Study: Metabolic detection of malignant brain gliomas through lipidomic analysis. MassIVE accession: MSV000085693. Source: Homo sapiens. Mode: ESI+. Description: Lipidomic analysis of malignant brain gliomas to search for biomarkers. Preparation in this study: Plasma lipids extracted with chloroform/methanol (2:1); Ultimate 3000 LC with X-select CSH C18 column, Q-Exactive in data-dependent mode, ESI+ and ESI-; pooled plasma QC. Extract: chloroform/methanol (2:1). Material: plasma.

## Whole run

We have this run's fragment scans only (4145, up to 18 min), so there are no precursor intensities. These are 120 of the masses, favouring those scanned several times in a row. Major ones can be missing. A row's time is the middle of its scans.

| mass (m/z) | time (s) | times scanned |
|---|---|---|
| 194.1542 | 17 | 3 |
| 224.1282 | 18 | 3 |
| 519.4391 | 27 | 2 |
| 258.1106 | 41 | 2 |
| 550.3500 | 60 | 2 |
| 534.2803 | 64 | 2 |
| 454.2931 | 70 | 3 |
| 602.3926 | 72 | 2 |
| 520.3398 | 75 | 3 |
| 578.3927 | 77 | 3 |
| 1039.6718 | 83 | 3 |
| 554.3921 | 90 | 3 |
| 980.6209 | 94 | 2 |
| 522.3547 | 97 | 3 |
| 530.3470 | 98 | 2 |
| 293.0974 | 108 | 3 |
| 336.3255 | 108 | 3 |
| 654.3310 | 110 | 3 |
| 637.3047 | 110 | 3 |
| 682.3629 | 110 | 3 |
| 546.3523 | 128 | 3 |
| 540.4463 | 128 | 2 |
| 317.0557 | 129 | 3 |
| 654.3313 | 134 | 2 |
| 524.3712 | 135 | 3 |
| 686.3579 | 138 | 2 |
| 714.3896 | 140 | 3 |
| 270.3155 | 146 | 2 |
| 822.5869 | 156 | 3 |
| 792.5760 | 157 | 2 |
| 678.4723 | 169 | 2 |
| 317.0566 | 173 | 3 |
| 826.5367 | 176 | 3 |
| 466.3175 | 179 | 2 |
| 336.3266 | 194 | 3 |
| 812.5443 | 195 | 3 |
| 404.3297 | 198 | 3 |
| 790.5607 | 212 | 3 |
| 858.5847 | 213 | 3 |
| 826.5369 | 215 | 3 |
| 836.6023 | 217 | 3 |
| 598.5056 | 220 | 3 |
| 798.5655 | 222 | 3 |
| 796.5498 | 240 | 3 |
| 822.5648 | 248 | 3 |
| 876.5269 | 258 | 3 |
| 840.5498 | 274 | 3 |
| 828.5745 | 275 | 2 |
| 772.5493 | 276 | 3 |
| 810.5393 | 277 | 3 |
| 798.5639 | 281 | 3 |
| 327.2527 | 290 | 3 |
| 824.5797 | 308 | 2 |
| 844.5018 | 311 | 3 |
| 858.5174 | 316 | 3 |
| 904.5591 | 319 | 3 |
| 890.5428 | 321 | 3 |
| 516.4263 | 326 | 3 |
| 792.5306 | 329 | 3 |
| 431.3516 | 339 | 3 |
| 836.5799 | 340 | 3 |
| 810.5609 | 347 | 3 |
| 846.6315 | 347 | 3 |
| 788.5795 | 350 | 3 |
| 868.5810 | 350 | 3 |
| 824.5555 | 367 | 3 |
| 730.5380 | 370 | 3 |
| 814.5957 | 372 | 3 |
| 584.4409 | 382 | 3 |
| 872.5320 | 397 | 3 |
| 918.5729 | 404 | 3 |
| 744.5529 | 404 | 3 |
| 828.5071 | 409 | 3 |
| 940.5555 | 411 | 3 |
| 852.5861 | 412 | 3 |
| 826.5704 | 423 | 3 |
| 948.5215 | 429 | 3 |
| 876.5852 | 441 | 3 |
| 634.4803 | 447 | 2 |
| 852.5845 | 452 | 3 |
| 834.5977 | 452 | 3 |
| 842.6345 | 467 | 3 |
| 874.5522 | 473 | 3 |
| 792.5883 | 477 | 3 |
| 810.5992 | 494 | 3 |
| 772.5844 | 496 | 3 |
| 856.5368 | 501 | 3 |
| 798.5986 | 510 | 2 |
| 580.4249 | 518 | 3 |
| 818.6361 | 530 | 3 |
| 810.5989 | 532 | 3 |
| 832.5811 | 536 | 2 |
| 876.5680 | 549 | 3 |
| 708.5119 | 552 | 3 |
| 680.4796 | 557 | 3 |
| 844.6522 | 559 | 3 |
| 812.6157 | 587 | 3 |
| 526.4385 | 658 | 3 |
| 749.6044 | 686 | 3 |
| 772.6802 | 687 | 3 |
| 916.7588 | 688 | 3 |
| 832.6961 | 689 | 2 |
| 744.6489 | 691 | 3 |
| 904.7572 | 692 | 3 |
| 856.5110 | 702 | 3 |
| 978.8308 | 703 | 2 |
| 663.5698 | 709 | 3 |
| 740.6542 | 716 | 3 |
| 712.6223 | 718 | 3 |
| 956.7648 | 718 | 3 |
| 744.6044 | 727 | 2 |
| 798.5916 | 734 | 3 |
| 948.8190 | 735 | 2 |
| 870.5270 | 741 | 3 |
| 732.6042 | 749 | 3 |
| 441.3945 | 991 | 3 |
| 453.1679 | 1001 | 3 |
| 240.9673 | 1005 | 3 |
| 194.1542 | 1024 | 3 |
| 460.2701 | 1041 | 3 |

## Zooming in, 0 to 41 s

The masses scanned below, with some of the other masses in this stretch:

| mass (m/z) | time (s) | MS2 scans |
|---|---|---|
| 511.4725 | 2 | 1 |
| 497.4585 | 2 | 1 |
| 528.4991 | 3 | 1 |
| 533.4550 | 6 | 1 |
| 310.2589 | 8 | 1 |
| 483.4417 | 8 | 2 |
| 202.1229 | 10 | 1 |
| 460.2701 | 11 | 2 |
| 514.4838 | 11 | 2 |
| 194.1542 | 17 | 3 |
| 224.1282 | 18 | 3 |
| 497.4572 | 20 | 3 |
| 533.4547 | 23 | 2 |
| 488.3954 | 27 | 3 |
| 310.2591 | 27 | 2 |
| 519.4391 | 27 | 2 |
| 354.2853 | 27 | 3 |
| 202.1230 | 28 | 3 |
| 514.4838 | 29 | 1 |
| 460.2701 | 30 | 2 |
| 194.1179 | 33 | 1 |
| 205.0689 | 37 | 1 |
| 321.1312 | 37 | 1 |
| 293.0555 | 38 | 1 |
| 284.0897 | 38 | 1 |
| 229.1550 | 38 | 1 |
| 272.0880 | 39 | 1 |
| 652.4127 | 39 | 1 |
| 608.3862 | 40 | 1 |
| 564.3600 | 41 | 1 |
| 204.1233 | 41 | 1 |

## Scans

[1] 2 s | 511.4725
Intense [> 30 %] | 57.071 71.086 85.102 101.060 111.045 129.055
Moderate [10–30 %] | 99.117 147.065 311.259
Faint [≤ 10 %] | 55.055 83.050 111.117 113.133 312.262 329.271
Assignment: The ion is C32H63O4+. (p = 0.98). Class: Fatty Acyls.
Peaks: 55.055 C4H7+ | 57.071 C4H9+ | 71.086 C5H11+ | 83.050 C5H7O+ | 85.102 C6H13+ | 99.117 C7H15+ | 101.060 C5H9O2+ | 111.045 C6H7O2+ | 113.133 C8H17+ | 129.055 C6H9O3+ | 147.065 C6H11O4+ | 311.259 C19H35O3+ | 329.271 C19H37O4+

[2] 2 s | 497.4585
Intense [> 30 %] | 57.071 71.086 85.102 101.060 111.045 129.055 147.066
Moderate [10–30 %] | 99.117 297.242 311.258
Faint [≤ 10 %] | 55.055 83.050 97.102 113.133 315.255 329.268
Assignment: The ion is C31H61O4+. (p = 0.99). Class: Fatty Acyls.
Peaks: 55.055 C4H7+ | 57.071 C4H9+ | 71.086 C5H11+ | 83.050 C5H7O+ | 85.102 C6H13+ | 99.117 C7H15+ | 101.060 C5H9O2+ | 111.045 C6H7O2+ | 113.133 C8H17+ | 129.055 C6H9O3+ | 147.066 C6H11O4+ | 297.242 C18H33O3+ | 311.258 C19H35O3+

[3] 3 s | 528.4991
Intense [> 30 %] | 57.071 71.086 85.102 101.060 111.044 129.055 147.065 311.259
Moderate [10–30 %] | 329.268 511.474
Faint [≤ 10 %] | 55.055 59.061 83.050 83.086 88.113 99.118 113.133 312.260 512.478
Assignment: Likely formula C32H62O4 ([M+NH4]+, ion C32H66NO4+). (p = 0.99). Class: Fatty Acyls.
Chance of each structure for C32H62O4 [M+NH4]+: bis(11-methyldodecyl) hexanedioate, CC(C)CCCCCCCCCCOC(=O)CCCCC(=O)OCCCCCCCCCCC(C)C 0.23 | ditridecyl hexanedioate, CCCCCCCCCCCCCOC(=O)CCCCC(=O)OCCCCCCCCCCCCC 0.06 | bis(3-butylnonyl) hexanedioate, CCCCCCC(CCCC)CCOC(=O)CCCCC(=O)OCCC(CCCC)CCCCCC 0.05 | not listed 0.66
Peaks: 57.071 C4H9+ | 71.086 C5H11+ | 83.050 C5H7O+ | 85.102 C6H13+ | 99.118 C7H15+ | 101.060 C5H9O2+ | 111.044 C6H7O2+ | 129.055 C6H9O3+ | 147.065 C6H11O4+ | 329.268 C19H37O4+ | 511.474 C32H63O4+ loss of NH3

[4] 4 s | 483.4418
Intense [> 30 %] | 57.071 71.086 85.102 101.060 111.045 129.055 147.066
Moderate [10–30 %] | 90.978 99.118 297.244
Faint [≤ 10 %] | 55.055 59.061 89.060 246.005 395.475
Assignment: Likely formula C30H58O4 ([M+H]+, ion C30H59O4+). (p = 0.98). Class: Fatty Acyls.
Chance of each structure for C30H58O4 [M+H]+: bis(10-methylundecyl) hexanedioate, CC(C)CCCCCCCCCOC(=O)CCCCC(=O)OCCCCCCCCCC(C)C 0.24 | didodecyl hexanedioate, CCCCCCCCCCCCOC(=O)CCCCC(=O)OCCCCCCCCCCCC 0.09 | bis(2-ethyldecyl) hexanedioate, CCCCCCCCC(CC)COC(=O)CCCCC(=O)OCC(CC)CCCCCCCC 0.05 | bis(2-butyloctyl) hexanedioate, CCCCCCC(CCCC)COC(=O)CCCCC(=O)OCC(CCCC)CCCCCC 0.04 | not listed 0.58
Peaks: 55.055 C4H7+ | 57.071 C4H9+ | 71.086 C5H11+ | 85.102 C6H13+ | 99.118 C7H15+ | 101.060 C5H9O2+ | 111.045 C6H7O2+ | 129.055 C6H9O3+ | 147.066 C6H11O4+ | 297.244 C18H33O3+

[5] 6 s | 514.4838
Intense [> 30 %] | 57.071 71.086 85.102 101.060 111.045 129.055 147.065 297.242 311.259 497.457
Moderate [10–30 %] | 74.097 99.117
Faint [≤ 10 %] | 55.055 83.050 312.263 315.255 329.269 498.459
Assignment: The ion is C31H64NO4+. (p = 1.00). Class: Fatty Acyls.
Peaks: 55.055 C4H7+ | 57.071 C4H9+ | 71.086 C5H11+ | 83.050 C5H7O+ | 85.102 C6H13+ | 99.117 C7H15+ | 101.060 C5H9O2+ | 111.045 C6H7O2+ | 129.055 C6H9O3+ | 147.065 C6H11O4+ | 315.255 C18H35O4+ | 329.269 C19H37O4+ | 497.457 C31H61O4+ loss of NH3

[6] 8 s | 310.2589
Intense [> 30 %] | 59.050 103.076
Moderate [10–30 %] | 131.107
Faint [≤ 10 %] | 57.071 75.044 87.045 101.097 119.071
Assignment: Likely formula C15H32O5 ([M+NH4]+, ion C15H36NO5+). (p = 0.97). Class: Organooxygen compounds.
Chance of each structure for C15H32O5 [M+NH4]+: CCCCOCCOCCOCOCCOCCCC (in silico) 0.19 | not listed 0.81
Peaks: 57.071 C4H9+ | 59.050 C3H7O+ | 87.045 C4H7O2+ | 103.076 C5H11O2+ | 131.107 C7H15O2+

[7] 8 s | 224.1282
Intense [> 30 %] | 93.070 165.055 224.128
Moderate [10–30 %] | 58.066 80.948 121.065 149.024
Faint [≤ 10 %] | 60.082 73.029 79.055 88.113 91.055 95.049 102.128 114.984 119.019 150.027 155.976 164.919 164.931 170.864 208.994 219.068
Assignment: The ion is C12H18NO3+. (p = 1.00).
Chance of each structure for C12H18NO3 [M]+: tyrosine betaine, C[N+](C)(C)C(Cc1ccc(O)cc1)C(=O)O 0.10 | C[N+](C)(C)CC(OC(=O)O)c1ccccc1 (in silico) 0.05 | not listed 0.85
Peaks: 58.066 C3H8N+ | 60.082 C3H10N+ | 73.029 C3H5O2+ | 79.055 C6H7+ | 88.113 C5H14N+ | 91.055 C7H7+ | 93.070 C7H9+ | 95.049 C6H7O+ | 121.065 C8H9O+ | 165.055 C9H9O3+ loss of C3H9N | 224.128 precursor

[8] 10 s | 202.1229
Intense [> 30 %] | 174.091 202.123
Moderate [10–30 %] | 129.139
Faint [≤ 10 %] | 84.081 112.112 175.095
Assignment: Likely formula C13H15NO ([M+H]+, ion C13H16NO+). (p = 0.74). Class: Quinolines and derivatives.
Chance of each structure for C13H15NO [M+H]+: 6-ethoxy-2,4-dimethylquinoline, CCOc1ccc2nc(C)cc(C)c2c1 0.31 | 6-ethoxy-2,3-dimethylquinoline, CCOc1ccc2nc(C)c(C)cc2c1 0.03 | not listed 0.66
Peaks: 84.081 C5H10N+ | 174.091 C11H12NO+ loss of C2H4 | 202.123 precursor

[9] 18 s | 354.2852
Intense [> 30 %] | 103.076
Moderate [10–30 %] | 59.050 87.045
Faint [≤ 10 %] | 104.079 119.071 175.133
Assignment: Likely formula C17H36O6 ([M+NH4]+, ion C17H40NO6+). (p = 0.95). Class: Organooxygen compounds.
Chance of each structure for C17H36O6 [M+NH4]+: CCCCOCCOCCOCOCCOCCOCCCC 0.42 | not listed 0.58
Peaks: 59.050 C3H7O+ | 87.045 C4H7O2+ | 103.076 C5H11O2+ | 175.133 C9H19O3+

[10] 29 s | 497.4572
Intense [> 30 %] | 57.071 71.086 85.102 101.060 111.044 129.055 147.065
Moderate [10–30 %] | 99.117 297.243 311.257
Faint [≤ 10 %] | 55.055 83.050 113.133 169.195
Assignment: The ion is C31H61O4+. (p = 0.99). Class: Fatty Acyls.
Peaks: 55.055 C4H7+ | 57.071 C4H9+ | 71.086 C5H11+ | 83.050 C5H7O+ | 85.102 C6H13+ | 99.117 C7H15+ | 101.060 C5H9O2+ | 111.044 C6H7O2+ | 113.133 C8H17+ | 129.055 C6H9O3+ | 147.065 C6H11O4+ | 297.243 C18H33O3+

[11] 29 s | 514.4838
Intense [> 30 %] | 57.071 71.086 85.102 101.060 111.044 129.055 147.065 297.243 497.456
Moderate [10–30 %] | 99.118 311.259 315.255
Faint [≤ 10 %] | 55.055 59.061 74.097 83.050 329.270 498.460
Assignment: Likely formula C31H60O4 ([M+NH4]+, ion C31H64NO4+). (p = 0.99). Class: Fatty Acyls.
Chance of each structure for C31H60O4 [M+NH4]+: 1-O-dodecyl 6-O-tridecyl hexanedioate, CCCCCCCCCCCCCOC(=O)CCCCC(=O)OCCCCCCCCCCCC 0.11 | CC(C)CCCCCCCCCCOC(=O)CCCCC(=O)OCCCCCCCCCC(C)C (in silico) 0.04 | not listed 0.85
Peaks: 55.055 C4H7+ | 57.071 C4H9+ | 71.086 C5H11+ | 83.050 C5H7O+ | 85.102 C6H13+ | 99.118 C7H15+ | 101.060 C5H9O2+ | 111.044 C6H7O2+ | 129.055 C6H9O3+ | 147.065 C6H11O4+ | 315.255 C18H35O4+ | 329.270 C19H37O4+ | 497.456 C31H61O4+ loss of NH3

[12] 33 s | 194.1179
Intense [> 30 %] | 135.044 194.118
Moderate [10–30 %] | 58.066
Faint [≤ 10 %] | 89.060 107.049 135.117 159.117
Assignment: The ion is C11H16NO2+. (p = 1.00).
Peaks: 58.066 C3H8N+ | 107.049 C7H7O+ loss of C4H9NO | 135.044 C8H7O2+ loss of C3H9N | 135.117 C10H15+ loss of CHNO2 | 194.118 precursor

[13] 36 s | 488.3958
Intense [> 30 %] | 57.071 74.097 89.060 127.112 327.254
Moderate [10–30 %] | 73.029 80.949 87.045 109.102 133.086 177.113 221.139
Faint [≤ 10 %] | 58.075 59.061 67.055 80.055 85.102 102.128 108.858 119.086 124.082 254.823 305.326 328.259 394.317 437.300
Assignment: The ion is C27H54NO6+. (p = 1.00). Class: Glycerolipids.
Peaks: 57.071 C4H9+ | 67.055 C5H7+ | 73.029 C3H5O2+ | 87.045 C4H7O2+ | 109.102 C8H13+ | 127.112 C8H15O+ | 327.254 C19H35O4+ | 394.317 C20H44NO6+ loss of C7H10

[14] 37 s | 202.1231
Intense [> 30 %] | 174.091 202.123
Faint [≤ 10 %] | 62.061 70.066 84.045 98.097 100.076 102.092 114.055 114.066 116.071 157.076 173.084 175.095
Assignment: Likely formula C13H15NO ([M+H]+, ion C13H16NO+). (p = 0.82). Class: Quinolines and derivatives.
Chance of each structure for C13H15NO [M+H]+: 6-ethoxy-2,4-dimethylquinoline, CCOc1ccc2nc(C)cc(C)c2c1 0.30 | not listed 0.70
Peaks: 70.066 C4H8N+ | 84.045 C4H6NO+ | 98.097 C6H12N+ | 100.076 C5H10NO+ | 102.092 C5H12NO+ | 174.091 C11H12NO+ loss of C2H4 | 202.123 precursor

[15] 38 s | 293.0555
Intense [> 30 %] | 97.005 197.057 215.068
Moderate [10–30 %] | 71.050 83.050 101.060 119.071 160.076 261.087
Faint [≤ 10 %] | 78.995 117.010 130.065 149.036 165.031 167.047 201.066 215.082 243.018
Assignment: Likely formula C7H18O8P2 ([M+H]+, ion C7H19O8P2+). This scan alone may not settle the call. (p = 0.86).
Chance of each structure for C7H18O8P2 [M+H]+: CP(=O)(O)OCC(CO)(CO)COP(C)(=O)O 0.37 | not listed 0.63
Peaks: 71.050 C4H7O+ | 83.050 C5H7O+ | 97.005 CH6O3P+ | 101.060 C5H9O2+ | 119.071 C5H11O3+ | 149.036 C5H10O3P+ | 165.031 C5H10O4P+ | 167.047 C5H12O4P+ | 197.057 C6H14O5P+ loss of CH5O3P | 243.018 C6H13O6P2+

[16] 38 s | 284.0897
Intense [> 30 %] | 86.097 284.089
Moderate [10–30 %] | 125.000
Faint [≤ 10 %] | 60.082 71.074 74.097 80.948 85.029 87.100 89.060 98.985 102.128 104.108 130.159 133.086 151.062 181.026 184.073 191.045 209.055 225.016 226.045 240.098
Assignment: By mass alone: 104.108 C5H14NO+, 102.128 C6H16N+, 89.060 C4H9O2+, 86.097 C5H12N+, 85.029 C4H5O2+, 60.082 C3H10N+. Candidate ion formulas, none certain: C9H19NO7P+, score 0.27. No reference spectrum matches.

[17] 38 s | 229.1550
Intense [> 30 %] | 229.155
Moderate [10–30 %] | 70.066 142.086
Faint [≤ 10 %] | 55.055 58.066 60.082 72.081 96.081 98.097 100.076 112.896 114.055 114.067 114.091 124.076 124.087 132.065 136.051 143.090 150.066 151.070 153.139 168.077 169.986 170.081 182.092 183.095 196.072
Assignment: The ion is C11H21N2O3+. (p = 0.94).
Chance of each structure for C11H20N2O3 [M]+: Tmap, CC(C(=O)N1CCCC1C(=O)[O-])[N+](C)(C)C 0.17 | not listed 0.83
Peaks: 58.066 C3H8N+ | 60.082 C3H10N+ | 70.066 C4H8N+ | 72.081 C4H10N+ | 96.081 C6H10N+ | 98.097 C6H12N+ | 100.076 C5H10NO+ | 114.055 C5H8NO2+ | 124.076 C7H10NO+ | 132.065 C5H10NO3+ loss of C6H11N | 142.086 C7H12NO2+ loss of C4H9NO | 153.139 C9H17N2+ loss of C2H4O3 | 170.081 C8H12NO3+ loss of C3H9N | 229.155 precursor

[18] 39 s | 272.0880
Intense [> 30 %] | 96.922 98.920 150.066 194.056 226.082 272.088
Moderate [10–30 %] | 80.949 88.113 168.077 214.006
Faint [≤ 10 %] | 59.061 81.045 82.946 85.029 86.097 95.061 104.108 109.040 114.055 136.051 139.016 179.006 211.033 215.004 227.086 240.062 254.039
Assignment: Likely formula C10H13N3O6 ([M+H]+, ion C10H14N3O6+). (p = 0.93).
Peaks: 59.061 C2H7N2+ | 85.029 C4H5O2+ | 109.040 C5H5N2O+ | 114.055 C5H8NO2+ | 136.051 C6H6N3O+ | 150.066 C7H8N3O+ | 168.077 C7H10N3O2+ | 194.056 C8H8N3O3+ loss of C2H6O3 | 226.082 C9H12N3O4+ loss of CH2O2 | 240.062 C9H10N3O5+ loss of CH4O | 272.088 precursor

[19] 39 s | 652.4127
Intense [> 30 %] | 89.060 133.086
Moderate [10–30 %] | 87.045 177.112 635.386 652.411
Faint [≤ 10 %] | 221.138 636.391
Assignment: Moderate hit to HO-PEG14-OH, OCCOCCOCCOCCOCCOCCOCCOCCOCCOCCOCCOCCOCCOCCO; C28H58O15 as [M+NH4]+. The formula is firmer than the structure.
Peaks: 87.045 C4H7O2+ | 89.060 C4H9O2+ | 133.086 C6H13O3+ | 177.112 C8H17O4+ | 221.138 C10H21O5+ | 635.386 C28H59O15+ loss of NH3 | 652.411 precursor

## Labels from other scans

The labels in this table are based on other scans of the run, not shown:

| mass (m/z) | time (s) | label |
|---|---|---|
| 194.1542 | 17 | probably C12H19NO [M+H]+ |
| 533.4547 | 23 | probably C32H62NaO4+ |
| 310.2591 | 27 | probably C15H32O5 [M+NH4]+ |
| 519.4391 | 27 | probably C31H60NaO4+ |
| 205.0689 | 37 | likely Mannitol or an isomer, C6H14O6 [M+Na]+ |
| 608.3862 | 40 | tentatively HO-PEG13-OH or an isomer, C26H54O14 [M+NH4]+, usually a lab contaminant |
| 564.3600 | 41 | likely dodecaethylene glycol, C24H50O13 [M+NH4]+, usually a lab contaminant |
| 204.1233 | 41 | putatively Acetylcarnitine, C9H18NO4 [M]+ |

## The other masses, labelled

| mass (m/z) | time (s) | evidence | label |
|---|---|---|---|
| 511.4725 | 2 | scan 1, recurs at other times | C32H63O4+ (perhaps background, or a peak's tail) |
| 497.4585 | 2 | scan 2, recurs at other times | C31H61O4+ (perhaps background, or a peak's tail) |
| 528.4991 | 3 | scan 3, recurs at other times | probably C32H62O4 [M+NH4]+ (perhaps background, or a peak's tail) |
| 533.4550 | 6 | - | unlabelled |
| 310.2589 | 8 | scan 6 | probably C15H32O5 [M+NH4]+ |
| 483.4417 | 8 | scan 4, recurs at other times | probably C30H58O4 [M+H]+ (perhaps background, or a peak's tail) |
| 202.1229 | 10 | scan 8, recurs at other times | probably C13H15NO [M+H]+ (perhaps background, or a peak's tail) |
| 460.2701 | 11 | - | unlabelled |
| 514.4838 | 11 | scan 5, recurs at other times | C31H64NO4+ (perhaps background, or a peak's tail) |
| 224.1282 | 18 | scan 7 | C12H18NO3+ |
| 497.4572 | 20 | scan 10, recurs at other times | C31H61O4+ (perhaps background, or a peak's tail) |
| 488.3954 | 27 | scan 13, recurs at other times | C27H54NO6+ (perhaps background, or a peak's tail) |
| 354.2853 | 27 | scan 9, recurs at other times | probably C17H36O6 [M+NH4]+ (perhaps background, or a peak's tail) |
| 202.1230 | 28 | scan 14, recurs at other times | probably C13H15NO [M+H]+ (perhaps background, or a peak's tail) |
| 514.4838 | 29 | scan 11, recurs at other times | probably C31H60O4 [M+NH4]+ (perhaps background, or a peak's tail) |
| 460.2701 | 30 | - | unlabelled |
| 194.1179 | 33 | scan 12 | C11H16NO2+ |
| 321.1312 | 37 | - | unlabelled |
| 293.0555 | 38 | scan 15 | probably C7H18O8P2 [M+H]+ |
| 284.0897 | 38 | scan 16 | unlabelled |
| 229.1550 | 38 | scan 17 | C11H21N2O3+ |
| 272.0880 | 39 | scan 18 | probably C10H13N3O6 [M+H]+ |
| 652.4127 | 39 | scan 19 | tentatively HO-PEG14-OH or an isomer, C28H58O15 [M+NH4]+, usually a lab contaminant |